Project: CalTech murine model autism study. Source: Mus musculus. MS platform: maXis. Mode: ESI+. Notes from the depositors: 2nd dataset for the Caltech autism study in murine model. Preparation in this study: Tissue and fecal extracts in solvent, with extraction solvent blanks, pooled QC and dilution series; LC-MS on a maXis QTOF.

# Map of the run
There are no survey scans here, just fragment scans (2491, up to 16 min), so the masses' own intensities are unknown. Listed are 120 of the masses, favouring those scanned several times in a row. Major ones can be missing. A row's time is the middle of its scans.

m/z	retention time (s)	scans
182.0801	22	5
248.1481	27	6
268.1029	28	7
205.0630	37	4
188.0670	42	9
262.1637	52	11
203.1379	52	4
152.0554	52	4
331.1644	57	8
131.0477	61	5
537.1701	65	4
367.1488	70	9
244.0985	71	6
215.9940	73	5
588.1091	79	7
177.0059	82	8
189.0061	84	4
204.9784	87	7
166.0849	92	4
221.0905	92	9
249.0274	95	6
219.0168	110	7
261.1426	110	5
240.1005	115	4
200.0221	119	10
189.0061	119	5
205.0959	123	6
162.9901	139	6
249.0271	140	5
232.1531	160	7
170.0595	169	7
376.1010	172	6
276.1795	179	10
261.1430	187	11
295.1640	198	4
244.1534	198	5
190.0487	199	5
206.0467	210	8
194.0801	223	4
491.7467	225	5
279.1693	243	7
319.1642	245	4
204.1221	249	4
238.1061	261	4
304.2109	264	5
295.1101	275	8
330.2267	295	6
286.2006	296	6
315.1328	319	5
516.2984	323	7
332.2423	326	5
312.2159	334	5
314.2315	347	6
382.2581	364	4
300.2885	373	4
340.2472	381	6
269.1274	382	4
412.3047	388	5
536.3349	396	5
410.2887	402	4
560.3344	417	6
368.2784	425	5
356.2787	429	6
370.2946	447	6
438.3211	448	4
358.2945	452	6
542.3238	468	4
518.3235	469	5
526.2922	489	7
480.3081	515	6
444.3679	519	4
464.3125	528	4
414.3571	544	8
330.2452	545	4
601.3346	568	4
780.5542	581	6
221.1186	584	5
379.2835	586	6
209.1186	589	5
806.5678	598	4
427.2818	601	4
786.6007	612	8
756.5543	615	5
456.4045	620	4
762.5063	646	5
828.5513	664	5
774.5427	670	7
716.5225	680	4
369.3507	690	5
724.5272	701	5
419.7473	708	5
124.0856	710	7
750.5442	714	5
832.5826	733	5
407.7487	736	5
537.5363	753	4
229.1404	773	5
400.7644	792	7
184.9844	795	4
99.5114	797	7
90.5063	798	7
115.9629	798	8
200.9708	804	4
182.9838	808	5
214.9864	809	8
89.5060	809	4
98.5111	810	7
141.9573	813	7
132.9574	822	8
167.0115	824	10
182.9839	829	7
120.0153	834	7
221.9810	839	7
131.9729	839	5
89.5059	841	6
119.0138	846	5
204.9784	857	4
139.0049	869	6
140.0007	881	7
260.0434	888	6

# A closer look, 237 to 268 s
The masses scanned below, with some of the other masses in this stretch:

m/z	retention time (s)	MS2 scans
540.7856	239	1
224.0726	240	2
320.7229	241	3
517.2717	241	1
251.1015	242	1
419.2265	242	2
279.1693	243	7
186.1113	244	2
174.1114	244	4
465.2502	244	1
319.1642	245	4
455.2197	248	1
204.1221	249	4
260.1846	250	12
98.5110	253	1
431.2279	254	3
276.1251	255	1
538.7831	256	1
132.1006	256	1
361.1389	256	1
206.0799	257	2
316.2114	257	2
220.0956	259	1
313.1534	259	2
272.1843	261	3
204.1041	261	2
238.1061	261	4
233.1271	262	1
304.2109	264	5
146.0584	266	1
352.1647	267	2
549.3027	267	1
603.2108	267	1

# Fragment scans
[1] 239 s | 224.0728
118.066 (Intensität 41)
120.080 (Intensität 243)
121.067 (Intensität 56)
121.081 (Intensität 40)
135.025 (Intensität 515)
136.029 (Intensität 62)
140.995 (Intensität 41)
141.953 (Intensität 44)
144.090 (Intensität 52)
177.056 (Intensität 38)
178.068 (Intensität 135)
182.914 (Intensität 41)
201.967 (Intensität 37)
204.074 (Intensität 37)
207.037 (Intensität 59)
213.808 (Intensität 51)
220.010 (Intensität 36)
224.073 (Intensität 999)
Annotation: Ion formula probably C11H14NO2S+.
Candidates for C11H13NO2S [M+H]+, with the chance of each: 0.14 2-benzyl-1,3-thiazolidine-4-carboxylic acid, O=C(O)C1CSC(Cc2ccccc2)N1; 0.04 2-(4-methylphenyl)-1,3-thiazolidine-4-carboxylic acid, Cc1ccc(C2NC(C(=O)O)CS2)cc1; 0.82 not listed
Assigned peaks: 120.080 C8H10N+; 135.025 C8H7S+ (C3H7NO2 lost); 178.068 C10H12NS+ (CH2O2 lost); 224.073 C11H14NO2S+ precursor

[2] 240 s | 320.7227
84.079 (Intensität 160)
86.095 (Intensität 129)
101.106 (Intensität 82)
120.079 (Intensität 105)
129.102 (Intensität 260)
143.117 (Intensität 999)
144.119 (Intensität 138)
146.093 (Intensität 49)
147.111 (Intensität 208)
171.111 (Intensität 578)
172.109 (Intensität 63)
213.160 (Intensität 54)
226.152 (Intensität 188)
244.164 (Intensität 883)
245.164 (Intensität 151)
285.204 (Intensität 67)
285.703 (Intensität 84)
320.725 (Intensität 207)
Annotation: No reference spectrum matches. No formula scored well. Low-mass fragments fit 101.106 C5H13N2+, 86.095 C5H12N+, 84.079 C5H10N+. Commonly read as 84.079 (lysine or pipecolate immonium), though other structures fit.

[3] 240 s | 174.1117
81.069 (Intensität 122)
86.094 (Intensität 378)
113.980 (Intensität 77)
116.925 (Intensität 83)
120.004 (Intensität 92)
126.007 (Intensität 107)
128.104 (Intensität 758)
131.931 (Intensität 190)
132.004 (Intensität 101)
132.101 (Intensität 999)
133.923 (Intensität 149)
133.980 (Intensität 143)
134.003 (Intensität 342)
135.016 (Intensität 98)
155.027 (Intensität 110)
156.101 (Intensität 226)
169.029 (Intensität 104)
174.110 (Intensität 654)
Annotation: Likely formula C8H15NO3 ([M+H]+, ion C8H16NO3+).

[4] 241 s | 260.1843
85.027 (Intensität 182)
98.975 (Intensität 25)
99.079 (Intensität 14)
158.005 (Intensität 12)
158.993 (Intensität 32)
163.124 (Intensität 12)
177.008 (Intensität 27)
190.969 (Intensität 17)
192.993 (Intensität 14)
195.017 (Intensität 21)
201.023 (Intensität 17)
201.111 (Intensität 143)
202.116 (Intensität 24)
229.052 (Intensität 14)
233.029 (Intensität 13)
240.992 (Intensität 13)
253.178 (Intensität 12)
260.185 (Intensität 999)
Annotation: The ion is C13H26NO4+.
Assigned peaks: 85.027 C4H5O2+; 99.079 C6H11O+; 201.111 C10H17O4+ (C3H9N lost); 260.185 C13H26NO4+ precursor

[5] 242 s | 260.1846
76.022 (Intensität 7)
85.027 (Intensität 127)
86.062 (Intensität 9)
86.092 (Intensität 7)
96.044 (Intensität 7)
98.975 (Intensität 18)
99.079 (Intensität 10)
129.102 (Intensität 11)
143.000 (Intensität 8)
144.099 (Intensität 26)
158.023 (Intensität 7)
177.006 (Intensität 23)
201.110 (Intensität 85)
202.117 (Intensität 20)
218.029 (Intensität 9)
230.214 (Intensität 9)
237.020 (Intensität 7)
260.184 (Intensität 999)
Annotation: The ion is C13H26NO4+. Likely class: Fatty Acyls.
Assigned peaks: 85.027 C4H5O2+; 96.044 C5H6NO+; 99.079 C6H11O+; 201.110 C10H17O4+ (C3H9N lost); 260.184 C13H26NO4+ precursor

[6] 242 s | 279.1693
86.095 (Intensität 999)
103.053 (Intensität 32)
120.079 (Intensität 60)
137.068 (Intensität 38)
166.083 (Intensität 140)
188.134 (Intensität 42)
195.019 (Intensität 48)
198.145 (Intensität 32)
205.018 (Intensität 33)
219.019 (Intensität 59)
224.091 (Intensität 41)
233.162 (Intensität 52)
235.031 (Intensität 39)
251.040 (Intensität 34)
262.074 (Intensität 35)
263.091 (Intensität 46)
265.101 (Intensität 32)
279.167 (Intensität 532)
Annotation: Likely formula C15H22N2O3 ([M+H]+, ion C15H23N2O3+).
Candidates for C15H22N2O3 [M+H]+, with the chance of each: 0.07 H-Ile-Phe, CCC(C)C(N)C(=O)NC(Cc1ccccc1)C(=O)O; 0.06 H-Leu-Phe-OH, CC(C)CC(N)C(=O)NC(Cc1ccccc1)C(=O)O; 0.87 not listed
Assigned peaks: 86.095 C5H12N+; 120.079 C8H10N+; 233.162 C14H21N2O+ (CH2O2 lost); 279.167 C15H23N2O3+ precursor

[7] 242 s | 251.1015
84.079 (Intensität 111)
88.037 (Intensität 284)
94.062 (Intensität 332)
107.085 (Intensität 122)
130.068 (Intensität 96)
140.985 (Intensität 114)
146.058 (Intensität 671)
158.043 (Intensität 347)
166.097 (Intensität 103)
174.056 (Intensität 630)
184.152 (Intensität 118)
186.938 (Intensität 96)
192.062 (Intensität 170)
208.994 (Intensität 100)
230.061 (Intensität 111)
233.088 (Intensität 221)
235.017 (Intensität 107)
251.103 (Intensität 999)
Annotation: [M+H]+ of C12H14N2O4; a weak lead is 2-acetamido-4-(2-aminophenyl)-4-oxobutanoic acid, CC(=O)NC(CC(=O)c1ccccc1N)C(=O)O or something close to it.

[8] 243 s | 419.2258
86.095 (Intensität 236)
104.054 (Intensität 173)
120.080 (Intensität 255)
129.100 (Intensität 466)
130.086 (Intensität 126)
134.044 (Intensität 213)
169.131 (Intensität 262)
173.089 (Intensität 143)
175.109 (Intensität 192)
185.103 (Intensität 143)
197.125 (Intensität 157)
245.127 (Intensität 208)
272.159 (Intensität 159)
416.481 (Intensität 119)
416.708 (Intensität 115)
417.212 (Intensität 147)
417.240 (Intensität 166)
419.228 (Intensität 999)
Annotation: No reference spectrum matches. No formula scored well. Low-mass fragments fit 130.086 C6H12NO2+, 120.080 C8H10N+, 86.095 C5H12N+. Commonly read as 120.080 (phenylalanine immonium), 86.095 (leucine or isoleucine immonium), though other structures fit.

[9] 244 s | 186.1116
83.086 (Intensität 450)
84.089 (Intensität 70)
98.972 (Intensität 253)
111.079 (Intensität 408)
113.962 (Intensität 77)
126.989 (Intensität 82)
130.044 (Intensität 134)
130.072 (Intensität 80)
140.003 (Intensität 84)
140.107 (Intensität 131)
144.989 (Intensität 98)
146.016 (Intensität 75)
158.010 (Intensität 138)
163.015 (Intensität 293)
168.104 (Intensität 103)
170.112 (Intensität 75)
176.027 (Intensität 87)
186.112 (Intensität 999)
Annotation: Likely formula C9H15NO3 ([M+H]+, ion C9H16NO3+).

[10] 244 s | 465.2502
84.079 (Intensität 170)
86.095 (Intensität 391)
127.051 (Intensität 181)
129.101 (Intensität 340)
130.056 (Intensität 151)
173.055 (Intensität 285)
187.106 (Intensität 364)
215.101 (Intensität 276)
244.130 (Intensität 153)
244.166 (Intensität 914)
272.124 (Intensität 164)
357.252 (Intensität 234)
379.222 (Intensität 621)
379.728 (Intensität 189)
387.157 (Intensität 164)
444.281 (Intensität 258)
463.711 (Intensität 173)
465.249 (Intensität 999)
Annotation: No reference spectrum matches. No formula scored well. Low-mass fragments fit 86.095 C5H12N+, 84.079 C5H10N+. Commonly read as 86.095 (leucine or isoleucine immonium), 84.079 (lysine or pipecolate immonium), though other structures fit.

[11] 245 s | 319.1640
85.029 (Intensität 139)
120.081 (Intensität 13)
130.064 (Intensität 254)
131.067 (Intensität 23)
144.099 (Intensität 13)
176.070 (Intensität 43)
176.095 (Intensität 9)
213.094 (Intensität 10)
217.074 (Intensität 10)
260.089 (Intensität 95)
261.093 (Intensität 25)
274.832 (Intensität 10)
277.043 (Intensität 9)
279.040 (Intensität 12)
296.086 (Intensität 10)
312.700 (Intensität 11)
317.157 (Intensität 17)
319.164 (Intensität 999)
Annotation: Tentatively C[N+](C)(C)CC(CC(=O)[O-])OC(=O)Cc1c[nH]c2ccccc12 (C17H22N2O4, [M+H]+).
Candidates for C17H22N2O4 [M+H]+, with the chance of each: 0.60 C[N+](C)(C)CC(CC(=O)[O-])OC(=O)Cc1c[nH]c2ccccc12; 0.40 not listed
Assigned peaks: 85.029 C4H5O2+; 120.081 C8H10N+; 130.064 C9H8N+; 176.070 C10H10NO2+; 217.074 C15H9N2+; 260.089 C14H14NO4+ (C3H9N lost); 319.164 C17H23N2O4+ precursor

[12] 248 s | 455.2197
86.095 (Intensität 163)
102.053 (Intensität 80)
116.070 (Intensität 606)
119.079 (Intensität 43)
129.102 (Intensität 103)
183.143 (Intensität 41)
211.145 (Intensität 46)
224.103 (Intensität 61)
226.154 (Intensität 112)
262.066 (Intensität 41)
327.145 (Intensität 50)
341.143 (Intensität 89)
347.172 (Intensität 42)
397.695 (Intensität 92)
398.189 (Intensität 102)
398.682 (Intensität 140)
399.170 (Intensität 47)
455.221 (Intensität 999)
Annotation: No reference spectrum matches. No formula scored well. Low-mass fragments fit 116.070 C5H10NO2+, 102.053 C4H8NO2+, 86.095 C5H12N+. Commonly read as 86.095 (leucine or isoleucine immonium), though other structures fit.

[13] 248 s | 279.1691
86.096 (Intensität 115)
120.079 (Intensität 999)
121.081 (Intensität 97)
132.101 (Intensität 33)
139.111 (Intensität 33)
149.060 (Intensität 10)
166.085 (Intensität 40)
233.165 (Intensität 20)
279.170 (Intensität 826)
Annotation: [M+H]+ of H-Phe-Leu-OH (C15H22N2O3); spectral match. CC(C)CC(NC(=O)C(N)Cc1ccccc1)C(=O)O The isomer Phenylalanylisoleucine (CCC(C)C(NC(=O)C(N)Cc1ccccc1)C(=O)O) fits about as well.
Assigned peaks: 86.096 C5H12N+; 120.079 C8H10N+; 132.101 C6H14NO2+; 233.165 C14H21N2O+ (CH2O2 lost); 279.170 C15H23N2O3+ precursor

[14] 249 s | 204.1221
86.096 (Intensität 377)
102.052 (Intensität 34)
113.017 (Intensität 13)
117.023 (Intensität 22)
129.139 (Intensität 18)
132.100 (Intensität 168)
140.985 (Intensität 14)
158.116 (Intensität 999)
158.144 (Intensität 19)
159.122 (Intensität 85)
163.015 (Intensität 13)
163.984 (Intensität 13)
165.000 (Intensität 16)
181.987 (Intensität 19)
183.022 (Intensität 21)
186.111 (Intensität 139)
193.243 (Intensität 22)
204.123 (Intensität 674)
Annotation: The ion is C9H18NO4+.
Assigned peaks: 86.096 C5H12N+; 132.100 C6H14NO2+ (C3H4O2 lost); 158.116 C8H16NO2+ (CH2O2 lost); 186.111 C9H16NO3+ (H2O lost); 204.123 C9H18NO4+ precursor

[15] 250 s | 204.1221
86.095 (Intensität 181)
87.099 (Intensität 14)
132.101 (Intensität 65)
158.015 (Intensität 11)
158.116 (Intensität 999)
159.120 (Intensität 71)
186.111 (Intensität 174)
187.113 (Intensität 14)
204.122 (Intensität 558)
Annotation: The ion is C9H18NO4+. Likely class: Carboxylic acids and derivatives.
Assigned peaks: 86.095 C5H12N+; 132.101 C6H14NO2+ (C3H4O2 lost); 158.116 C8H16NO2+ (CH2O2 lost); 186.111 C9H16NO3+ (H2O lost); 204.122 C9H18NO4+ precursor

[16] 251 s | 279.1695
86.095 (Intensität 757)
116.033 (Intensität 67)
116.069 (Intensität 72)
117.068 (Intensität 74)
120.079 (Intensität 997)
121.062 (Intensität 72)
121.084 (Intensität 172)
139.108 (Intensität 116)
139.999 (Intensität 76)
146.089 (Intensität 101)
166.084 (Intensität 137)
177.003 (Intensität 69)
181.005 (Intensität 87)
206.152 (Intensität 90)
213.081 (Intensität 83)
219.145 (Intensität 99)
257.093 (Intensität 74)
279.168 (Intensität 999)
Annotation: Likely formula C15H22N2O3 ([M+H]+, ion C15H23N2O3+).
Candidates for C15H22N2O3 [M+H]+, with the chance of each: 0.22 H-Leu-Phe-OH, CC(C)CC(N)C(=O)NC(Cc1ccccc1)C(=O)O; 0.78 not listed
Assigned peaks: 86.095 C5H12N+; 116.033 C4H6NO3+; 116.069 C5H10NO2+; 117.068 C9H9+; 120.079 C8H10N+; 166.084 C9H12NO2+; 206.152 C13H20NO+ (C2H3NO2 lost); 279.168 C15H23N2O3+ precursor

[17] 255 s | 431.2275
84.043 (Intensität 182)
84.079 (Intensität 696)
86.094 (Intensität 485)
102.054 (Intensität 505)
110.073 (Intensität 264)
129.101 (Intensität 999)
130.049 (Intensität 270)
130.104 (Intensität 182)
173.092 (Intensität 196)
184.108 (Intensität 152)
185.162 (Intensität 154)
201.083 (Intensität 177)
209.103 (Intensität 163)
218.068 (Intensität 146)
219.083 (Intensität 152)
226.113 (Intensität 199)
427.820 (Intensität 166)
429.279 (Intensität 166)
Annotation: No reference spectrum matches. No formula scored well. Low-mass fragments fit 130.049 C5H8NO3+, 102.054 C4H8NO2+.

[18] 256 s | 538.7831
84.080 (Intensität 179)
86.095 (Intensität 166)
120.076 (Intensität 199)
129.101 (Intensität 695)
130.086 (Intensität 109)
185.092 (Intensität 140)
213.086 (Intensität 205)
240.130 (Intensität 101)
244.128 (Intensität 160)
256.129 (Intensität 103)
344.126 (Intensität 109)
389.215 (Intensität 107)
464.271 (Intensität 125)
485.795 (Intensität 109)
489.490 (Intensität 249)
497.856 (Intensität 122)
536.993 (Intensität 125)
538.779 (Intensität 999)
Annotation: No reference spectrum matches. No formula scored well. Low-mass fragments fit 86.095 C5H12N+, 84.080 C5H10N+. Commonly read as 86.095 (leucine or isoleucine immonium), 84.080 (lysine or pipecolate immonium), though other structures fit.

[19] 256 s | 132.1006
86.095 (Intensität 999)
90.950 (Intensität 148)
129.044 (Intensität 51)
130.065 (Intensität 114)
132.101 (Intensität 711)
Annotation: Likely formula C6H13NO2 ([M+H]+, ion C6H14NO2+).
Candidates for C6H13NO2 [M+H]+, with the chance of each: 0.27 Isoleucine, CCC(C)C(N)C(=O)O; 0.73 not listed
Assigned peaks: 86.095 C5H12N+ (CH2O2 lost); 132.101 C6H14NO2+ precursor

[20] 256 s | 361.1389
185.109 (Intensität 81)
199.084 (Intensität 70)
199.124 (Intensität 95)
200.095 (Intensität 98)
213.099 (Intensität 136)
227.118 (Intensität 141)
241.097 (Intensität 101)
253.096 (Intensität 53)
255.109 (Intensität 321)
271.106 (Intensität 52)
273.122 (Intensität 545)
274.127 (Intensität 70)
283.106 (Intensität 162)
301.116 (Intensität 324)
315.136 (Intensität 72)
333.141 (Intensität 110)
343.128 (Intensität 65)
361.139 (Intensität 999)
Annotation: Likely formula C18H20N2O6 ([M+H]+, ion C18H21N2O6+).
Assigned peaks: 199.084 C12H11N2O+; 227.118 C14H15N2O+; 241.097 C14H13N2O2+; 253.096 C15H13N2O2+; 271.106 C15H15N2O3+ (C3H6O3 lost); 273.122 C15H17N2O3+ (C3H4O3 lost); 283.106 C16H15N2O3+ (C2H6O3 lost); 301.116 C16H17N2O4+ (C2H4O2 lost); 333.141 C17H21N2O5+ (CO lost); 343.128 C18H19N2O5+ (H2O lost); 361.139 C18H21N2O6+ precursor

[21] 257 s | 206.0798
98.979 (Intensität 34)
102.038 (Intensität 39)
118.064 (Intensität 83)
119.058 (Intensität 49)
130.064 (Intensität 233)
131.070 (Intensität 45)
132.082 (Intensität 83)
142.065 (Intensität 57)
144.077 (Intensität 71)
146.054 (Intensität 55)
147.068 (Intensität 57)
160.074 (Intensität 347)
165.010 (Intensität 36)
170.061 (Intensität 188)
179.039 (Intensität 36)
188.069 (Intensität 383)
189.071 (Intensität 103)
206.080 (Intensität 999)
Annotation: Tentative: Indolelactic acid (C11H11NO3, [M+H]+), O=C(O)C(O)Cc1c[nH]c2ccccc12, or a close isomer.
Assigned peaks: 118.064 C8H8N+ (C3H4O3 lost); 130.064 C9H8N+ (C2H4O3 lost); 142.065 C10H8N+ (CH2O2 + H2O lost); 160.074 C10H10NO+ (CH2O2 lost); 188.069 C11H10NO2+ (H2O lost); 206.080 C11H12NO3+ precursor

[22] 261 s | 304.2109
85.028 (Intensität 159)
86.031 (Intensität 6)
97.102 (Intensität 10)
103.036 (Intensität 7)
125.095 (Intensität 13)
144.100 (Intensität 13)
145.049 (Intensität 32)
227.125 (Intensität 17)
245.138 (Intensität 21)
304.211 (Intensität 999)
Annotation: [M+H]+ of CAR 8:0;O, C15H29NO5 (rule-based lipid annotation). Only the carbons, unsaturation and extra oxygens of the chain are known.
Assigned peaks: 85.028 C4H5O2+; 97.102 C7H13+; 125.095 C8H13O+; 144.100 C7H14NO2+; 145.049 C6H9O4+; 227.125 C12H19O4+; 245.138 C12H21O5+ (C3H9N lost); 304.211 C15H30NO5+ precursor

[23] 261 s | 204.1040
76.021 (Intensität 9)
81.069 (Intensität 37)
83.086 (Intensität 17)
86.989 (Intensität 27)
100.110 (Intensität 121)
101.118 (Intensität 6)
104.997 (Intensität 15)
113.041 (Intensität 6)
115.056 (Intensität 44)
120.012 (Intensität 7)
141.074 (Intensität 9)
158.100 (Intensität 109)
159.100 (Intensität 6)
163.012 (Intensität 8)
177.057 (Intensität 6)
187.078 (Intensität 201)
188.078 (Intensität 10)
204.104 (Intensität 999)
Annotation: Likely formula C9H17NO2S ([M+H]+, ion C9H18NO2S+).
Candidates for C9H17NO2S [M+H]+, with the chance of each: 0.25 2-pentyl-1,3-thiazolidine-4-carboxylic acid, CCCCCC1NC(C(=O)O)CS1; 0.10 2-pentan-2-yl-1,3-thiazolidine-4-carboxylic acid, CCCC(C)C1NC(C(=O)O)CS1; 0.06 CC(C)CCC1NC(C(=O)O)CS1 (in silico); 0.59 not listed
Assigned peaks: 76.021 C2H6NS+; 81.069 C6H9+; 83.086 C6H11+; 86.989 C3H3OS+; 100.110 C6H14N+; 115.056 C6H11S+ (C3H7NO2 lost); 158.100 C8H16NS+ (CH2O2 lost); 187.078 C9H15O2S+ (NH3 lost); 204.104 C9H18NO2S+ precursor

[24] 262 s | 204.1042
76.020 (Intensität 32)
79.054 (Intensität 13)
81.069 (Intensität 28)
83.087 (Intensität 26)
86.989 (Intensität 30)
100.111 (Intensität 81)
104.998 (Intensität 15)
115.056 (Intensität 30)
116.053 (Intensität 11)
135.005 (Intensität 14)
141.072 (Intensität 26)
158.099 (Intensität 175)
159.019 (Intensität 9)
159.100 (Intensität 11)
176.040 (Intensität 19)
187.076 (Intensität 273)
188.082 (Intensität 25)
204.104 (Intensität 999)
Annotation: Likely formula C9H17NO2S ([M+H]+, ion C9H18NO2S+).
Candidates for C9H17NO2S [M+H]+, with the chance of each: 0.25 2-pentyl-1,3-thiazolidine-4-carboxylic acid, CCCCCC1NC(C(=O)O)CS1; 0.10 2-pentan-2-yl-1,3-thiazolidine-4-carboxylic acid, CCCC(C)C1NC(C(=O)O)CS1; 0.06 CC(C)CCC1NC(C(=O)O)CS1 (in silico); 0.59 not listed
Assigned peaks: 76.020 C2H6NS+; 79.054 C6H7+; 81.069 C6H9+; 86.989 C3H3OS+; 100.111 C6H14N+; 115.056 C6H11S+ (C3H7NO2 lost); 116.053 C5H10NS+ (C4H8O2 lost); 141.072 C8H13S+ (CH5NO2 lost); 158.099 C8H16NS+ (CH2O2 lost); 187.076 C9H15O2S+ (NH3 lost); 204.104 C9H18NO2S+ precursor

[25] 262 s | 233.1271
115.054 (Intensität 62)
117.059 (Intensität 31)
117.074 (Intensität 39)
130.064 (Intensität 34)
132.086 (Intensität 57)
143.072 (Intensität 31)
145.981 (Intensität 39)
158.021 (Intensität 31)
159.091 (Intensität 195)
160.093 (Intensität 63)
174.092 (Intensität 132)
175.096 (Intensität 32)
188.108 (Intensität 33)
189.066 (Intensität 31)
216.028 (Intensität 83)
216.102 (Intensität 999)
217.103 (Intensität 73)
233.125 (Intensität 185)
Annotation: [M+H]+ of C13H16N2O2; a weak lead is Tryptophan ethyl ester, CCOC(=O)C(N)Cc1c[nH]c2ccccc12 or something close to it. A better scan would help confirm this.
Candidates for C13H16N2O2 [M+H]+, with the chance of each: 0.19 Tryptophan ethyl ester, CCOC(=O)C(N)Cc1c[nH]c2ccccc12; 0.81 not listed
Assigned peaks: 115.054 C9H7+; 159.091 C10H11N2+ (C3H6O2 lost); 216.102 C13H14NO2+ (NH3 lost); 233.125 C13H17N2O2+ precursor

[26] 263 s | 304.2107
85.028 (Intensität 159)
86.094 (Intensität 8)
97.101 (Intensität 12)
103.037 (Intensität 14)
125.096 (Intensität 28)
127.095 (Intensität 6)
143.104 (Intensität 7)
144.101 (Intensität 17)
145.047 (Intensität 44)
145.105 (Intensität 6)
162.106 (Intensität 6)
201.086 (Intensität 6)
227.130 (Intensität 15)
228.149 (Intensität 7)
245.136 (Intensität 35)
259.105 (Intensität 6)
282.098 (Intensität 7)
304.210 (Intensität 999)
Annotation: acylcarnitine; CAR 8:0;O; C15H29NO5; [M+H]+.
Assigned peaks: 85.028 C4H5O2+; 97.101 C7H13+; 103.037 C4H7O3+; 125.096 C8H13O+; 144.101 C7H14NO2+; 145.047 C6H9O4+; 245.136 C12H21O5+ (C3H9N lost); 304.210 C15H30NO5+ precursor

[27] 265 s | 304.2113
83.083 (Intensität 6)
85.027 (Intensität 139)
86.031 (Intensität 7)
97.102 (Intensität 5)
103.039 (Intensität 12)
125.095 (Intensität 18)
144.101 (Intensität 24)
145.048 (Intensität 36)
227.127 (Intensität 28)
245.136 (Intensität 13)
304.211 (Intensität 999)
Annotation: Level 3: CAR 8:0;O | C15H29NO5 | [M+H]+.
Assigned peaks: 85.027 C4H5O2+; 103.039 C4H7O3+; 125.095 C8H13O+; 144.101 C7H14NO2+; 145.048 C6H9O4+; 227.127 C12H19O4+; 245.136 C12H21O5+ (C3H9N lost); 304.211 C15H30NO5+ precursor

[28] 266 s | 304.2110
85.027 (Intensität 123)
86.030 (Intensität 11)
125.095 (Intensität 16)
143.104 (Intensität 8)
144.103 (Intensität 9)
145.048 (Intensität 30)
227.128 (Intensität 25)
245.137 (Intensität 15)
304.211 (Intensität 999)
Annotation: The ion is C15H30NO5+.
Assigned peaks: 85.027 C4H5O2+; 125.095 C8H13O+; 145.048 C6H9O4+; 245.137 C12H21O5+ (C3H9N lost); 304.211 C15H30NO5+ precursor

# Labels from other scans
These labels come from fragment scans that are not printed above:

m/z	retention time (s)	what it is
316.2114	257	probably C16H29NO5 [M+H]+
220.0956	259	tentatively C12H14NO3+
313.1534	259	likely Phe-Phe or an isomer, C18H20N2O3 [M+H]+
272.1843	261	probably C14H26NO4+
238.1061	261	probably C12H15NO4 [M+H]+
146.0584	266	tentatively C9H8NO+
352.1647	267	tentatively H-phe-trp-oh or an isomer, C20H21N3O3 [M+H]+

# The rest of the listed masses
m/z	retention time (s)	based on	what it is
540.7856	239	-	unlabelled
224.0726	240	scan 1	tentatively C11H14NO2S+
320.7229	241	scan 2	unlabelled
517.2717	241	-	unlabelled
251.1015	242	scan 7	tentatively 2-acetamido-4-(2-aminophenyl)-4-oxobutanoic acid or an isomer, C12H14N2O4 [M+H]+
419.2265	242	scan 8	unlabelled
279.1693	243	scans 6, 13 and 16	putatively H-Phe-Leu-OH or an isomer, C15H22N2O3 [M+H]+
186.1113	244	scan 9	probably C9H15NO3 [M+H]+
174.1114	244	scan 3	probably C8H15NO3 [M+H]+
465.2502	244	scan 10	unlabelled
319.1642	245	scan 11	tentatively C[N+](C)(C)CC(CC(=O)[O-])OC(=O)Cc1c[nH]c2ccccc12, C17H22N2O4 [M+H]+
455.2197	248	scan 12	unlabelled
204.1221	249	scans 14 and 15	C9H18NO4+
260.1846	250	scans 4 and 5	C13H26NO4+
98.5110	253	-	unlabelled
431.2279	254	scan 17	unlabelled
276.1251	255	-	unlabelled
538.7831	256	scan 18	unlabelled
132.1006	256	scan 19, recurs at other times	probably C6H13NO2 [M+H]+ (perhaps background, or a peak's tail)
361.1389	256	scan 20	probably C18H20N2O6 [M+H]+
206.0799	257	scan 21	tentatively Indolelactic acid or an isomer, C11H11NO3 [M+H]+
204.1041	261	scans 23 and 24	probably C9H17NO2S [M+H]+
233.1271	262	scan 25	tentatively Tryptophan ethyl ester or an isomer, C13H16N2O2 [M+H]+
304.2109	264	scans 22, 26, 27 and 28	CAR 8:0;O, C15H29NO5 [M+H]+
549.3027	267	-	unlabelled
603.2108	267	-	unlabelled